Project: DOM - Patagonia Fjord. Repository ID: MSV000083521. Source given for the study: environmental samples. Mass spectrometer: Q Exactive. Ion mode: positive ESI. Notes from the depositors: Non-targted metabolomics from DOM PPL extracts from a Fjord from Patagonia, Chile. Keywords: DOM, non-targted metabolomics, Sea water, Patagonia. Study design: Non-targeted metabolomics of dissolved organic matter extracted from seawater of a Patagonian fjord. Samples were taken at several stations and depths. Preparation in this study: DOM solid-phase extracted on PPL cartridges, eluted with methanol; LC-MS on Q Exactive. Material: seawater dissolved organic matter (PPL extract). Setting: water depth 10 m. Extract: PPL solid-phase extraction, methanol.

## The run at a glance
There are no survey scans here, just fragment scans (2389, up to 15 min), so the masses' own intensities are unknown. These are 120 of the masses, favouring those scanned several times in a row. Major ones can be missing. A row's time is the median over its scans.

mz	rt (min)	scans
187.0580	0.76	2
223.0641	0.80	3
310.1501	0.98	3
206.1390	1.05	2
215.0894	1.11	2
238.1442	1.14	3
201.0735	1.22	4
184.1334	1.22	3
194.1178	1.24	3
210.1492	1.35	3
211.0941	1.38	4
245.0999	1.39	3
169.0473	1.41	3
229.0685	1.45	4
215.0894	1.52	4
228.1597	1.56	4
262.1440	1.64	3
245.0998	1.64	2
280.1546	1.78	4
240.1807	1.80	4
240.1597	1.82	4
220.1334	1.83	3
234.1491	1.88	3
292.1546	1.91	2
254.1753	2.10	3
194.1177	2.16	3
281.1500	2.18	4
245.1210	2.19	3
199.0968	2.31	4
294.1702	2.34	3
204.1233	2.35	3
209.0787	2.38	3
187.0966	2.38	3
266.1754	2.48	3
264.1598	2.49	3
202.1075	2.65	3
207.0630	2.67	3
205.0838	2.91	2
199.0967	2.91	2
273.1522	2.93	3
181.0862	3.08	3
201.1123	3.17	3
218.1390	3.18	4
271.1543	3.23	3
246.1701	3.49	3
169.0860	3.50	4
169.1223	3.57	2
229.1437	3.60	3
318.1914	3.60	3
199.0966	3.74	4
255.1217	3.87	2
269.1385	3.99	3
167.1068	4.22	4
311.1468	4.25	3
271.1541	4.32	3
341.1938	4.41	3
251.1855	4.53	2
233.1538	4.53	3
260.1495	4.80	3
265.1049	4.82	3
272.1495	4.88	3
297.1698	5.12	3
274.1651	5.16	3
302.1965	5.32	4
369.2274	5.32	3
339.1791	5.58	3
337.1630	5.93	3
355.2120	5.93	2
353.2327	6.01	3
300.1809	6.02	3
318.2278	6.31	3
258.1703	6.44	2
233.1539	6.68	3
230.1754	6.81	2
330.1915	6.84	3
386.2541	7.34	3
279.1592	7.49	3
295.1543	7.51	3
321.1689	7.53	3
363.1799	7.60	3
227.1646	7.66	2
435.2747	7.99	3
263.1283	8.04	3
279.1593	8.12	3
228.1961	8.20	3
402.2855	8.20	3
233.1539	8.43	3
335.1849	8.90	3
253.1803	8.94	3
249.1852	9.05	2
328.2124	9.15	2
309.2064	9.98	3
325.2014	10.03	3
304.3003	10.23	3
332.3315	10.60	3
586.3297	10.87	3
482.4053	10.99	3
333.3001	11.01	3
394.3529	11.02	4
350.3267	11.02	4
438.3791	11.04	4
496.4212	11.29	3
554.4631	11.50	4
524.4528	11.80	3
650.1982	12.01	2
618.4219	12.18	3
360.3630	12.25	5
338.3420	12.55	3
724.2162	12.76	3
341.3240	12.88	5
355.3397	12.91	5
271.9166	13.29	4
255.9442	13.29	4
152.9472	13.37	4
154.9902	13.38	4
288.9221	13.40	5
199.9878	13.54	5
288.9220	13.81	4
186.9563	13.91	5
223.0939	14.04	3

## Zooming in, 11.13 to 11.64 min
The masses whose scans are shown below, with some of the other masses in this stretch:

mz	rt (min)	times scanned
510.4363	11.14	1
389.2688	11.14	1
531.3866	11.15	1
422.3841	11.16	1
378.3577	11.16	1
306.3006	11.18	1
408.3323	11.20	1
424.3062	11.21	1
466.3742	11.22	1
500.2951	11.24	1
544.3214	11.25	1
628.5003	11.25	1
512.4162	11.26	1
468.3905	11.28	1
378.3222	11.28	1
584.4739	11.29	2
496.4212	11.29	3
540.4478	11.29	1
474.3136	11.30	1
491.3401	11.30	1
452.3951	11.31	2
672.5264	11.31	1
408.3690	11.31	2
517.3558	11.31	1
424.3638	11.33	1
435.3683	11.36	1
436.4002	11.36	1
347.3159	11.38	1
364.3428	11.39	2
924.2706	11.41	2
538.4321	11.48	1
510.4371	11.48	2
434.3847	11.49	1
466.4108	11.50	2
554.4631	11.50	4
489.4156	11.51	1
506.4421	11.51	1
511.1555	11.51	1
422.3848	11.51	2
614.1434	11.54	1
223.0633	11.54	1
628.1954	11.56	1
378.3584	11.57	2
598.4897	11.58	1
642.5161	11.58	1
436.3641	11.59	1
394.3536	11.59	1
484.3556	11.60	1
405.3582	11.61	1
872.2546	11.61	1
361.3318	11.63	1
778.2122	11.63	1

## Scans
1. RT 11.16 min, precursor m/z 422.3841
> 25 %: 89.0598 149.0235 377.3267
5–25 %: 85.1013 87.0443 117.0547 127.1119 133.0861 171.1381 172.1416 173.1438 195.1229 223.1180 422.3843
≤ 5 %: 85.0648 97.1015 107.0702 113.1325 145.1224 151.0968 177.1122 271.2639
C23H52NO5+; most likely C23H48O5 as [M+NH4]+. No structure assigned. A better scan would help confirm this. Confidence 0.89.
Assigned peaks:
- m/z 85.1013 C6H13+
- m/z 87.0443 C4H7O2+
- m/z 117.0547 C5H9O3+
- m/z 127.1119 C8H15O+
- m/z 171.1381 C10H19O2+
- m/z 195.1229 C8H19O5+
- m/z 377.3267 C21H45O5+ (loss of C2H7N)
- m/z 422.3843 C23H52NO5+ precursor
Ranked candidates for C23H48O5 [M+NH4]+:
- 2-[2-[2-(2-pentadecoxyethoxy)ethoxy]ethoxy]ethanol, CCCCCCCCCCCCCCCOCCOCCOCCOCCO 41%
- not listed 59%

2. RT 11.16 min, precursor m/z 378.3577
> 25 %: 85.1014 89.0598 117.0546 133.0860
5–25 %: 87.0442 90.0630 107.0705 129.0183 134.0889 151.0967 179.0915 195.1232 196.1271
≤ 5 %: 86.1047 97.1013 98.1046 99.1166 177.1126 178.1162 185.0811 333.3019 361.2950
C21H48NO4+; most likely C21H44O4 as [M+NH4]+. No structure assigned. Confidence 0.85. Likely class: Organooxygen compounds.
Assigned peaks:
- m/z 85.1014 C6H13+
- m/z 87.0442 C4H7O2+
- m/z 107.0705 C4H11O3+
- m/z 117.0546 C5H9O3+
- m/z 151.0967 C6H15O4+
Ranked candidates for C21H44O4 [M+NH4]+:
- 2-[2-(2-pentadecoxyethoxy)ethoxy]ethanol, CCCCCCCCCCCCCCCOCCOCCOCCO 46%
- not listed 54%

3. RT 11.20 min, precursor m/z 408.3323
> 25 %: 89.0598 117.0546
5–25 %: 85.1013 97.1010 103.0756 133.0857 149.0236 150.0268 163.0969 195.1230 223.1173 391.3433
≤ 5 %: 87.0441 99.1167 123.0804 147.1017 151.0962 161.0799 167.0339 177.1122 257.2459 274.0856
Tentatively methyl 2-[2-[2-(2-dodecoxyethoxy)ethoxy]ethoxy]acetate, CCCCCCCCCCCCOCCOCCOCCOCC(=O)OC or a related isomer (C21H42O6, [M+NH4]+). Confidence 0.70. Likely class: Carboxylic acids and derivatives.
Assigned peaks:
- m/z 85.1013 C6H13+
- m/z 87.0441 C4H7O2+
- m/z 97.1010 C7H13+
- m/z 103.0756 C5H11O2+
- m/z 117.0546 C5H9O3+
- m/z 163.0969 C7H15O4+
- m/z 195.1230 C8H19O5+
- m/z 223.1173 C9H19O6+

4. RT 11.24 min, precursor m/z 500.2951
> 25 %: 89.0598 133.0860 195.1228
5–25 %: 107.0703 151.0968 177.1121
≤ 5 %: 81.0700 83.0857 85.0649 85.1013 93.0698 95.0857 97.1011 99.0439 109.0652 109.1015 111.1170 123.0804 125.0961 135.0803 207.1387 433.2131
Fragments with one fitting formula: 151.0968 C6H15O4+, 107.0703 C4H11O3+, 89.0598 C4H9O2+. Commonly read as 89.0598 (polyethylene glycol unit), though other structures fit. No confident formula. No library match.

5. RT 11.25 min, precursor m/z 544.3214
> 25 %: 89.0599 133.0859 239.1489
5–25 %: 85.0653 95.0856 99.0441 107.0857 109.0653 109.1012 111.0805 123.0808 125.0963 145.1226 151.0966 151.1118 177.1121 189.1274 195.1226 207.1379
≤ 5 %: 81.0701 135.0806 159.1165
Fragments with one fitting formula: 151.1118 C10H15O+, 151.0966 C6H15O4+, 145.1226 C8H17O2+, 111.0805 C7H11O+, 109.1012 C8H13+, 109.0653 C7H9O+, 107.0857 C8H11+, 99.0441 C5H7O2+, 95.0856 C7H11+, 89.0599 C4H9O2+, 85.0653 C5H9O+. Commonly read as 89.0599 (polyethylene glycol unit), though other structures fit. No confident formula. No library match.

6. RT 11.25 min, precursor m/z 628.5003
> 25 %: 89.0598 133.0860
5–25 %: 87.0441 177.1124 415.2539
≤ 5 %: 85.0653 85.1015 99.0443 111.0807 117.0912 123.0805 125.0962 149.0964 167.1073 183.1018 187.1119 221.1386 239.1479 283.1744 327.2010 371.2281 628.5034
Tentatively CCCCCCCCCCCCCCOCCOCCOCCOCCOCCOCCOCCOCCOCCO or a related isomer (C32H66O10, [M+NH4]+). Confidence 0.63. Likely class: Organooxygen compounds.
Assigned peaks:
- m/z 87.0441 C4H7O2+
- m/z 89.0598 C4H9O2+
- m/z 177.1124 C8H17O4+
- m/z 415.2539 C18H39O10+
- m/z 628.5034 C32H70NO10+ precursor

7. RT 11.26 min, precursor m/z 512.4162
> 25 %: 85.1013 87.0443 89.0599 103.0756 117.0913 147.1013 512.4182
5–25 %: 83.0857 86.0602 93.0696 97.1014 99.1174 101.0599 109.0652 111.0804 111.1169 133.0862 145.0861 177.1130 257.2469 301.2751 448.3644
Ion formula probably C26H58NO8+. Confidence 0.60.
Assigned peaks:
- m/z 83.0857 C6H11+
- m/z 85.1013 C6H13+
- m/z 87.0443 C4H7O2+
- m/z 89.0599 C4H9O2+
- m/z 93.0696 C7H9+
- m/z 97.1014 C7H13+
- m/z 99.1174 C7H15+
- m/z 101.0599 C5H9O2+
- m/z 103.0756 C5H11O2+
- m/z 109.0652 C7H9O+
- m/z 111.0804 C7H11O+
- m/z 111.1169 C8H15+
- m/z 117.0913 C6H13O2+
- m/z 145.0861 C7H13O3+
- m/z 147.1013 C7H15O3+
- m/z 177.1130 C8H17O4+
- m/z 257.2469 C16H33O2+
- m/z 448.3644 C24H50NO6+
- m/z 512.4182 C26H58NO8+ precursor
Ranked candidates for C26H54O8 [M+NH4]+:
- Dodecylheptaglycol, CCCCCCCCCCCCOCCOCCOCCOCCOCCOCCOCCO 20%
- not listed 80%

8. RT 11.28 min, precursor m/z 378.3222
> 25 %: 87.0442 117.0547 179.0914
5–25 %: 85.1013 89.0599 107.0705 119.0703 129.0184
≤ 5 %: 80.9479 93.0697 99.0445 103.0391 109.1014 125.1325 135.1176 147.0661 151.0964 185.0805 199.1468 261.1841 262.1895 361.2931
Tentatively methyl 2-[2-(2-tridecoxyethoxy)ethoxy]acetate, CCCCCCCCCCCCCOCCOCCOCC(=O)OC or a related isomer (C20H40O5, [M+NH4]+). Confidence 0.53.
Assigned peaks:
- m/z 85.1013 C6H13+
- m/z 87.0442 C4H7O2+
- m/z 107.0705 C4H11O3+
- m/z 117.0547 C5H9O3+
- m/z 119.0703 C5H11O3+
- m/z 151.0964 C6H15O4+
- m/z 179.0914 C7H15O5+

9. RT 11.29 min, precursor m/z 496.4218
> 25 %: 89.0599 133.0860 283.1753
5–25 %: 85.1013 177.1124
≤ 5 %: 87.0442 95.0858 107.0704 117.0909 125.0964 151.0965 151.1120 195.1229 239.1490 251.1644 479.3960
C26H58NO7+; most likely C26H54O7 as [M+NH4]+. No structure assigned. Confidence 0.92. Likely class: Organooxygen compounds.
Assigned peaks:
- m/z 85.1013 C6H13+
- m/z 195.1229 C8H19O5+
- m/z 239.1490 C10H23O6+
- m/z 283.1753 C12H27O7+

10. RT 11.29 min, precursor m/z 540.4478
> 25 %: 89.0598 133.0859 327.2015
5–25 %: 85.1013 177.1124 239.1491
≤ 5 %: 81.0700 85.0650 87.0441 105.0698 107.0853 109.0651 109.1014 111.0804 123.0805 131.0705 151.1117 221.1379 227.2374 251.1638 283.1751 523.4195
Tentatively CCCCCCCCCCCCCCOCCOCCOCCOCCOCCOCCOCCO or a related isomer (C28H58O8, [M+NH4]+). Confidence 0.59. Likely class: Organooxygen compounds.
Assigned peaks:
- m/z 85.1013 C6H13+
- m/z 239.1491 C10H23O6+
- m/z 283.1751 C12H27O7+
- m/z 327.2015 C14H31O8+

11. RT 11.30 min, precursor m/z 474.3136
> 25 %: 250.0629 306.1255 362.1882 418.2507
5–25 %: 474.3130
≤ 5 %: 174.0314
Ion formula probably C28H45NO3P+. Confidence 0.72. Likely class: Benzene and substituted derivatives.
Assigned peaks:
- m/z 250.0629 C12H13NO3P+
- m/z 306.1255 C16H21NO3P+
- m/z 362.1882 C20H29NO3P+
- m/z 418.2507 C24H37NO3P+ (loss of C4H8)
- m/z 474.3130 C28H45NO3P+ precursor
Ranked candidates for C28H44NO3P [M+H]+:
- CC(C)(C)c1ccc(OP(N)(=O)Oc2ccc(C(C)(C)C)cc2C(C)(C)C)c(C(C)(C)C)c1 (in silico) 18%
- not listed 82%

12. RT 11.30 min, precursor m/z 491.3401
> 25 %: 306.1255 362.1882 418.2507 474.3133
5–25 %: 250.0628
Ion formula probably C28H48N2O3P+. This ion alone may not settle the call. Confidence 0.71.
Assigned peaks:
- m/z 250.0628 C12H13NO3P+
- m/z 306.1255 C16H21NO3P+
- m/z 362.1882 C20H29NO3P+
- m/z 418.2507 C24H37NO3P+ (loss of C4H11N)
- m/z 474.3133 C28H45NO3P+ (loss of NH3)

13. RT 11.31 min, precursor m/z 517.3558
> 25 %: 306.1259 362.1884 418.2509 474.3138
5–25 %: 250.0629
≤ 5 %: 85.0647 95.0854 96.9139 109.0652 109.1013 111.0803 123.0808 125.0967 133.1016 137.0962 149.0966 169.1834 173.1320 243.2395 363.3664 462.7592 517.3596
Formula candidates: C31H50ClN2O2+ 0.20. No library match.

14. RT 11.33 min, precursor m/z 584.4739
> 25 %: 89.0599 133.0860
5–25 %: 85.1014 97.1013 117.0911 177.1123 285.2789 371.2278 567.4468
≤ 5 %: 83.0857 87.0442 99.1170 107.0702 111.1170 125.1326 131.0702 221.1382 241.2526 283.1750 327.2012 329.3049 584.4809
Tentatively CCCCCCCCCCCCCCOCCOCCOCCOCCOCCOCCOCCOCCO or a related isomer (C30H62O9, [M+NH4]+). Confidence 0.65. Likely class: Organooxygen compounds.
Assigned peaks:
- m/z 85.1014 C6H13+
- m/z 87.0442 C4H7O2+
- m/z 89.0599 C4H9O2+
- m/z 97.1013 C7H13+
- m/z 117.0911 C6H13O2+
- m/z 177.1123 C8H17O4+
- m/z 285.2789 C18H37O2+
- m/z 371.2278 C16H35O9+
- m/z 567.4468 C30H63O9+ (loss of NH3)

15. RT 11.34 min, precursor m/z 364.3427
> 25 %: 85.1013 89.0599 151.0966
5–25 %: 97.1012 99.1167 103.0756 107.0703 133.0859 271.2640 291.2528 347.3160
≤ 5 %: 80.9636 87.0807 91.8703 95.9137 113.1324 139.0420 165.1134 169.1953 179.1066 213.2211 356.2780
Tentatively 2-[2-(2-tetradecoxyethoxy)ethoxy]ethanol, CCCCCCCCCCCCCCOCCOCCOCCO or a related isomer (C20H42O4, [M+NH4]+). Confidence 0.59. Likely class: Organooxygen compounds.
Assigned peaks:
- m/z 85.1013 C6H13+
- m/z 97.1012 C7H13+
- m/z 99.1167 C7H15+
- m/z 103.0756 C5H11O2+
- m/z 107.0703 C4H11O3+
- m/z 151.0966 C6H15O4+
- m/z 271.2640 C17H35O2+
- m/z 291.2528 C16H35O4+ (loss of C4H11N)
- m/z 347.3160 C20H43O4+ (loss of NH3)

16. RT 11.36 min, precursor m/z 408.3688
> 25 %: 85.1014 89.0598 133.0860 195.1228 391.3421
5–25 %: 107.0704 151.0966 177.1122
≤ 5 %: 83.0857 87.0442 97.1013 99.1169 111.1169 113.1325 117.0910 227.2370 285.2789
Tentatively 2-[2-[2-(2-tetradecoxyethoxy)ethoxy]ethoxy]ethanol, CCCCCCCCCCCCCCOCCOCCOCCOCCO or a related isomer (C22H46O5, [M+NH4]+). Confidence 0.69. Likely class: Organooxygen compounds.
Assigned peaks:
- m/z 85.1014 C6H13+
- m/z 107.0704 C4H11O3+
- m/z 151.0966 C6H15O4+
- m/z 195.1228 C8H19O5+
- m/z 391.3421 C22H47O5+ (loss of NH3)

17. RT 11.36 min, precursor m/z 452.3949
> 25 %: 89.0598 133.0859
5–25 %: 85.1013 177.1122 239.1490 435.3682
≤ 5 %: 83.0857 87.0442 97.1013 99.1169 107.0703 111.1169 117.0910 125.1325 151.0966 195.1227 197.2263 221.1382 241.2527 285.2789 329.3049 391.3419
Likely CCCCCCCCCCCCCCOCCOCCOCCOCCOCCO or a close isomer (C24H50O6, [M+NH4]+). Confidence 0.73. Likely class: Organooxygen compounds.
Assigned peaks:
- m/z 85.1013 C6H13+
- m/z 97.1013 C7H13+
- m/z 151.0966 C6H15O4+
- m/z 239.1490 C10H23O6+
- m/z 435.3682 C24H51O6+ (loss of NH3)

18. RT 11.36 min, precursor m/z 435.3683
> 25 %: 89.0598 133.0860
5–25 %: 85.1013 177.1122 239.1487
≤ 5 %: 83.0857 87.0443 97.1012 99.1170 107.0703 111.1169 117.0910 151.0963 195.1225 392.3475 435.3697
Appears at about the same time as scan 17, and the two masses fit one molecule, C24H50O6, as [M+NH4]+ there and [M+H]+ here. Tentatively CCCCCCCCCCCCCCOCCOCCOCCOCCOCCO or a related isomer (C24H50O6, [M+H]+). Confidence 0.57. Likely class: Organooxygen compounds.
Assigned peaks:
- m/z 85.1013 C6H13+
- m/z 239.1487 C10H23O6+
- m/z 435.3697 C24H51O6+ precursor

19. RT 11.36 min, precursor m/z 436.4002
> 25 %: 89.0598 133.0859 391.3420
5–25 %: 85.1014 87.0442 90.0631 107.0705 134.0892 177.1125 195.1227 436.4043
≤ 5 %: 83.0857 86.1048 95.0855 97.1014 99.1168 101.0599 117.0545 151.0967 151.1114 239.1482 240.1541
C24H54NO5+; most likely C24H50O5 as [M+NH4]+. No structure assigned. Confidence 0.82.
Assigned peaks:
- m/z 85.1014 C6H13+
- m/z 87.0442 C4H7O2+
- m/z 101.0599 C5H9O2+
- m/z 107.0705 C4H11O3+
- m/z 151.0967 C6H15O4+
- m/z 195.1227 C8H19O5+
- m/z 391.3420 C22H47O5+ (loss of C2H7N)
- m/z 436.4043 C24H54NO5+ precursor
Ranked candidates for C24H50O5 [M+NH4]+:
- 2-[2-[2-(2-hexadecoxyethoxy)ethoxy]ethoxy]ethanol, CCCCCCCCCCCCCCCCOCCOCCOCCOCCO 50%
- not listed 50%

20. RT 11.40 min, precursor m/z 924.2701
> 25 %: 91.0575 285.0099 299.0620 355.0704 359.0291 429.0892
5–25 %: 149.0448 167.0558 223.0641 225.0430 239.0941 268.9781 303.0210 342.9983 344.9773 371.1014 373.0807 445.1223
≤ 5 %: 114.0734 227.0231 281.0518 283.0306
Likely siloxane background ion. Confidence 0.95.

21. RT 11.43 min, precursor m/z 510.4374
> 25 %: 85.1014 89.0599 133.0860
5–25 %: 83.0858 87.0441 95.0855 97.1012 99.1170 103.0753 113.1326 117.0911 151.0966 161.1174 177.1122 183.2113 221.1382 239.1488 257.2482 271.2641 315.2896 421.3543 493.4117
Tentatively CCCCCCCCCCCCCCCOCCOCCOCCOCCOCCOCCO or a related isomer (C27H56O7, [M+NH4]+). Confidence 0.51. Likely class: Organooxygen compounds.
Assigned peaks:
- m/z 83.0858 C6H11+
- m/z 85.1014 C6H13+
- m/z 87.0441 C4H7O2+
- m/z 95.0855 C7H11+
- m/z 97.1012 C7H13+
- m/z 99.1170 C7H15+
- m/z 103.0753 C5H11O2+
- m/z 113.1326 C8H17+
- m/z 117.0911 C6H13O2+
- m/z 151.0966 C6H15O4+
- m/z 161.1174 C8H17O3+
- m/z 183.2113 C13H27+
- m/z 239.1488 C10H23O6+
- m/z 257.2482 C16H33O2+
- m/z 271.2641 C17H35O2+
- m/z 493.4117 C27H57O7+ (loss of NH3)
Ranked candidates for C27H56O7 [M+NH4]+:
- CCCCCCCCCCCCCCCOCCOCCOCCOCCOCCOCCO 29%
- CCCCCCCCCCCCOCC(C)OCC(C)OCC(C)OCCOCCOCCO 8%
- CCCCCCCCCCCCCOCCOCCOCCOCCOCCOCCOCC 4%
- not listed 59%

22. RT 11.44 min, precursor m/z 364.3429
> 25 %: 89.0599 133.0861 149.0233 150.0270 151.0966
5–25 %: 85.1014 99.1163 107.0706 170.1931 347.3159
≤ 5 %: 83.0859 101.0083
C20H46NO4+; most likely C20H42O4 as [M+NH4]+. No structure assigned. Confidence 0.92. Likely class: Organooxygen compounds.
Assigned peaks:
- m/z 83.0859 C6H11+
- m/z 85.1014 C6H13+
- m/z 99.1163 C7H15+
- m/z 107.0706 C4H11O3+
- m/z 151.0966 C6H15O4+
- m/z 347.3159 C20H43O4+ (loss of NH3)
Ranked candidates for C20H42O4 [M+NH4]+:
- 2-[2-(2-tetradecoxyethoxy)ethoxy]ethanol, CCCCCCCCCCCCCCOCCOCCOCCO 30%
- not listed 70%

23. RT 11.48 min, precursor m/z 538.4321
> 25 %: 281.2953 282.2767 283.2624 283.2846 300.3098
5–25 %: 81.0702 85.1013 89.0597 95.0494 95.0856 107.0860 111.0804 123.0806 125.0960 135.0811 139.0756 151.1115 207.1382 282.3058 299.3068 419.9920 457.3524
Ion formula probably C28H60NO8+. The call may need more than this one scan.

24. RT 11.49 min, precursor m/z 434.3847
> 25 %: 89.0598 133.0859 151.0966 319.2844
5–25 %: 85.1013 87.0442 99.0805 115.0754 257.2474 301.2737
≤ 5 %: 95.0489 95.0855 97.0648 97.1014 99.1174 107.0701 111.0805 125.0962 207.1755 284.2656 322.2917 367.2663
C24H52NO5+; most likely C24H48O5 as [M+NH4]+. No structure assigned. Confidence 0.85.
Assigned peaks:
- m/z 85.1013 C6H13+
- m/z 87.0442 C4H7O2+
- m/z 95.0489 C6H7O+
- m/z 95.0855 C7H11+
- m/z 97.1014 C7H13+
- m/z 99.0805 C6H11O+
- m/z 107.0701 C4H11O3+
- m/z 115.0754 C6H11O2+
- m/z 151.0966 C6H15O4+
- m/z 257.2474 C16H33O2+
- m/z 301.2737 C18H37O3+
- m/z 319.2844 C18H39O4+

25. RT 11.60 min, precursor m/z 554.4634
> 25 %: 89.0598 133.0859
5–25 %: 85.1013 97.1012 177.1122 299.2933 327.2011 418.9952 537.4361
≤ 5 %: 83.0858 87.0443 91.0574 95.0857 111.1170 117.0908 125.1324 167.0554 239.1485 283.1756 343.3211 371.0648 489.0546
C29H64NO8+; most likely C29H60O8 as [M+NH4]+. No structure assigned. Confidence 0.97. Likely class: Organooxygen compounds.
Assigned peaks:
- m/z 83.0858 C6H11+
- m/z 85.1013 C6H13+
- m/z 97.1012 C7H13+
- m/z 111.1170 C8H15+
- m/z 117.0908 C6H13O2+
- m/z 327.2011 C14H31O8+
- m/z 537.4361 C29H61O8+ (loss of NH3)
Ranked candidates for C29H60O8 [M+NH4]+:
- CCCCCCCCCCCCCCCOCCOCCOCCOCCOCCOCCOCCO 48%
- not listed 52%

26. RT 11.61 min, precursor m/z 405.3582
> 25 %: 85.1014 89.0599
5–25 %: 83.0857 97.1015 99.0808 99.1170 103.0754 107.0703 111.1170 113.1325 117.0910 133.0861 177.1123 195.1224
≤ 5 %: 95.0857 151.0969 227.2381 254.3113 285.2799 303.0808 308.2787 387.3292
Tentatively 2-[2-[2-(2-pentadecoxyethoxy)ethoxy]ethoxy]ethanol, CCCCCCCCCCCCCCCOCCOCCOCCOCCO or a related isomer (C23H48O5, [M+H]+). Confidence 0.65. Likely class: Organooxygen compounds.
Assigned peaks:
- m/z 83.0857 C6H11+
- m/z 85.1014 C6H13+
- m/z 95.0857 C7H11+
- m/z 97.1015 C7H13+
- m/z 99.0808 C6H11O+
- m/z 99.1170 C7H15+
- m/z 103.0754 C5H11O2+
- m/z 107.0703 C4H11O3+
- m/z 111.1170 C8H15+
- m/z 113.1325 C8H17+
- m/z 117.0910 C6H13O2+
- m/z 151.0969 C6H15O4+
- m/z 195.1224 C8H19O5+
- m/z 285.2799 C18H37O2+

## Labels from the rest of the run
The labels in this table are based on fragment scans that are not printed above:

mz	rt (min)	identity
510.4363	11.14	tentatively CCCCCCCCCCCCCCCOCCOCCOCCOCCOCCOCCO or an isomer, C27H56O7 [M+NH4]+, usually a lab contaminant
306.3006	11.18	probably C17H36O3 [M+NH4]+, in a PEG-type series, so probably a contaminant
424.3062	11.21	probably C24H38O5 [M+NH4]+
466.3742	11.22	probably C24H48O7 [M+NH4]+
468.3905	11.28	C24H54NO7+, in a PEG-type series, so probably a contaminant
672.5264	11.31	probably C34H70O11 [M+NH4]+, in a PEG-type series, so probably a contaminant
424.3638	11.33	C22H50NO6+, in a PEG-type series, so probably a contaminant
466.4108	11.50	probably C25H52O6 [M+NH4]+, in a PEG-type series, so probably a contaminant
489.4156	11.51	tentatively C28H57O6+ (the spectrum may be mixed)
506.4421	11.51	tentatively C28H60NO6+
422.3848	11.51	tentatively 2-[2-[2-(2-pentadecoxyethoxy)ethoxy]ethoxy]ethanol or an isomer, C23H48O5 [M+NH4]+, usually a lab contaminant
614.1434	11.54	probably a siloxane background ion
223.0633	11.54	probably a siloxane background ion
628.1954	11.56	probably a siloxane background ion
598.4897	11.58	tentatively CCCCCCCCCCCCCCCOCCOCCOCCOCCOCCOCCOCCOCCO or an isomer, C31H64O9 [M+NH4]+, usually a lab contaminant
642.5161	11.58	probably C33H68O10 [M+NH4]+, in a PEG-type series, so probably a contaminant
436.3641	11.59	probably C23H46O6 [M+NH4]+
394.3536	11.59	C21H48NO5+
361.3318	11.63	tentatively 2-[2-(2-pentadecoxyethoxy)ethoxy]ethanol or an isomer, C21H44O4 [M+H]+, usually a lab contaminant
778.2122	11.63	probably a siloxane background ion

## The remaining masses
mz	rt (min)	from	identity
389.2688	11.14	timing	probably [M+H-H2O]+ of the molecule that gives 424.3062 (C24H38O5)
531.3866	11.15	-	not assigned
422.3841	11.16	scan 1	probably C23H48O5 [M+NH4]+, in a PEG-type series, so probably a contaminant
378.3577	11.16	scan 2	probably C21H44O4 [M+NH4]+, in a PEG-type series, so probably a contaminant
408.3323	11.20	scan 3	tentatively methyl 2-[2-[2-(2-dodecoxyethoxy)ethoxy]ethoxy]acetate or an isomer, C21H42O6 [M+NH4]+, usually a lab contaminant
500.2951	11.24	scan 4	not assigned
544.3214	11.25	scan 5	not assigned
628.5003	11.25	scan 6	tentatively CCCCCCCCCCCCCCOCCOCCOCCOCCOCCOCCOCCOCCOCCO or an isomer, C32H66O10 [M+NH4]+, usually a lab contaminant
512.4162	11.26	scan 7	tentatively C26H58NO8+, in a PEG-type series, so probably a contaminant
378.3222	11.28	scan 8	tentatively methyl 2-[2-(2-tridecoxyethoxy)ethoxy]acetate or an isomer, C20H40O5 [M+NH4]+, usually a lab contaminant
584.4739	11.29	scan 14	tentatively CCCCCCCCCCCCCCOCCOCCOCCOCCOCCOCCOCCOCCO or an isomer, C30H62O9 [M+NH4]+, usually a lab contaminant
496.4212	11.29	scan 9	probably C26H54O7 [M+NH4]+, in a PEG-type series, so probably a contaminant
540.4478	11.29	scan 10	tentatively CCCCCCCCCCCCCCOCCOCCOCCOCCOCCOCCOCCO or an isomer, C28H58O8 [M+NH4]+, usually a lab contaminant
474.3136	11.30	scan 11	tentatively C28H45NO3P+
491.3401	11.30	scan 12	tentatively C28H48N2O3P+
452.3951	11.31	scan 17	likely CCCCCCCCCCCCCCOCCOCCOCCOCCOCCO or an isomer, C24H50O6 [M+NH4]+, usually a lab contaminant
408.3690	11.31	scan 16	tentatively 2-[2-[2-(2-tetradecoxyethoxy)ethoxy]ethoxy]ethanol or an isomer, C22H46O5 [M+NH4]+, usually a lab contaminant
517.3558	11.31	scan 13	not assigned
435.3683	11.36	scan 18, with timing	probably [M+H]+ of the molecule that gives 452.3951 (likely CCCCCCCCCCCCCCOCCOCCOCCOCCOCCO or an isomer), usually a lab contaminant
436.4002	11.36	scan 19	probably C24H50O5 [M+NH4]+, in a PEG-type series, so probably a contaminant
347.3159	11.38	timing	probably [M+H]+ of the molecule that gives 364.3428 (tentatively 2-[2-(2-tetradecoxyethoxy)ethoxy]ethanol or an isomer), usually a lab contaminant
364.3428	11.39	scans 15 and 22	tentatively 2-[2-(2-tetradecoxyethoxy)ethoxy]ethanol or an isomer, C20H42O4 [M+NH4]+, usually a lab contaminant
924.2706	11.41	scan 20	probably a siloxane background ion
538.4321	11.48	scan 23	tentatively C28H60NO8+
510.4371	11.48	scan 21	tentatively CCCCCCCCCCCCCCCOCCOCCOCCOCCOCCOCCO or an isomer, C27H56O7 [M+NH4]+, usually a lab contaminant
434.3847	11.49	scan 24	probably C24H48O5 [M+NH4]+
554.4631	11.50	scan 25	probably C29H60O8 [M+NH4]+, in a PEG-type series, so probably a contaminant
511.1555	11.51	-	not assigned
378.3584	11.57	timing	probably [M+NH4]+ of the molecule that gives 361.3318 (tentatively 2-[2-(2-pentadecoxyethoxy)ethoxy]ethanol or an isomer), usually a lab contaminant
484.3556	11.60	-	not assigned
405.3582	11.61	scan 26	tentatively 2-[2-[2-(2-pentadecoxyethoxy)ethoxy]ethoxy]ethanol or an isomer, C23H48O5 [M+H]+, usually a lab contaminant
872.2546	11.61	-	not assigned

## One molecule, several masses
- At 11.21 min, 2 masses probably come from one molecule, C24H38O5: 424.3062 [M+NH4]+ and 389.2688 [M+H-H2O]+.
- At 11.31 min, 2 masses probably come from one molecule, likely CCCCCCCCCCCCCCOCCOCCOCCOCCOCCO or an isomer (C24H50O6), usually a lab contaminant: 452.3951 [M+NH4]+ and 435.3683 [M+H]+.
- At 11.39 min, 2 masses probably come from one molecule, tentatively 2-[2-(2-tetradecoxyethoxy)ethoxy]ethanol or an isomer (C20H42O4), usually a lab contaminant: 364.3428 [M+NH4]+ and 347.3159 [M+H]+.
- At 11.63 min, 2 masses probably come from one molecule, tentatively 2-[2-(2-pentadecoxyethoxy)ethoxy]ethanol or an isomer (C21H44O4), usually a lab contaminant: 361.3318 [M+H]+ and 378.3584 [M+NH4]+.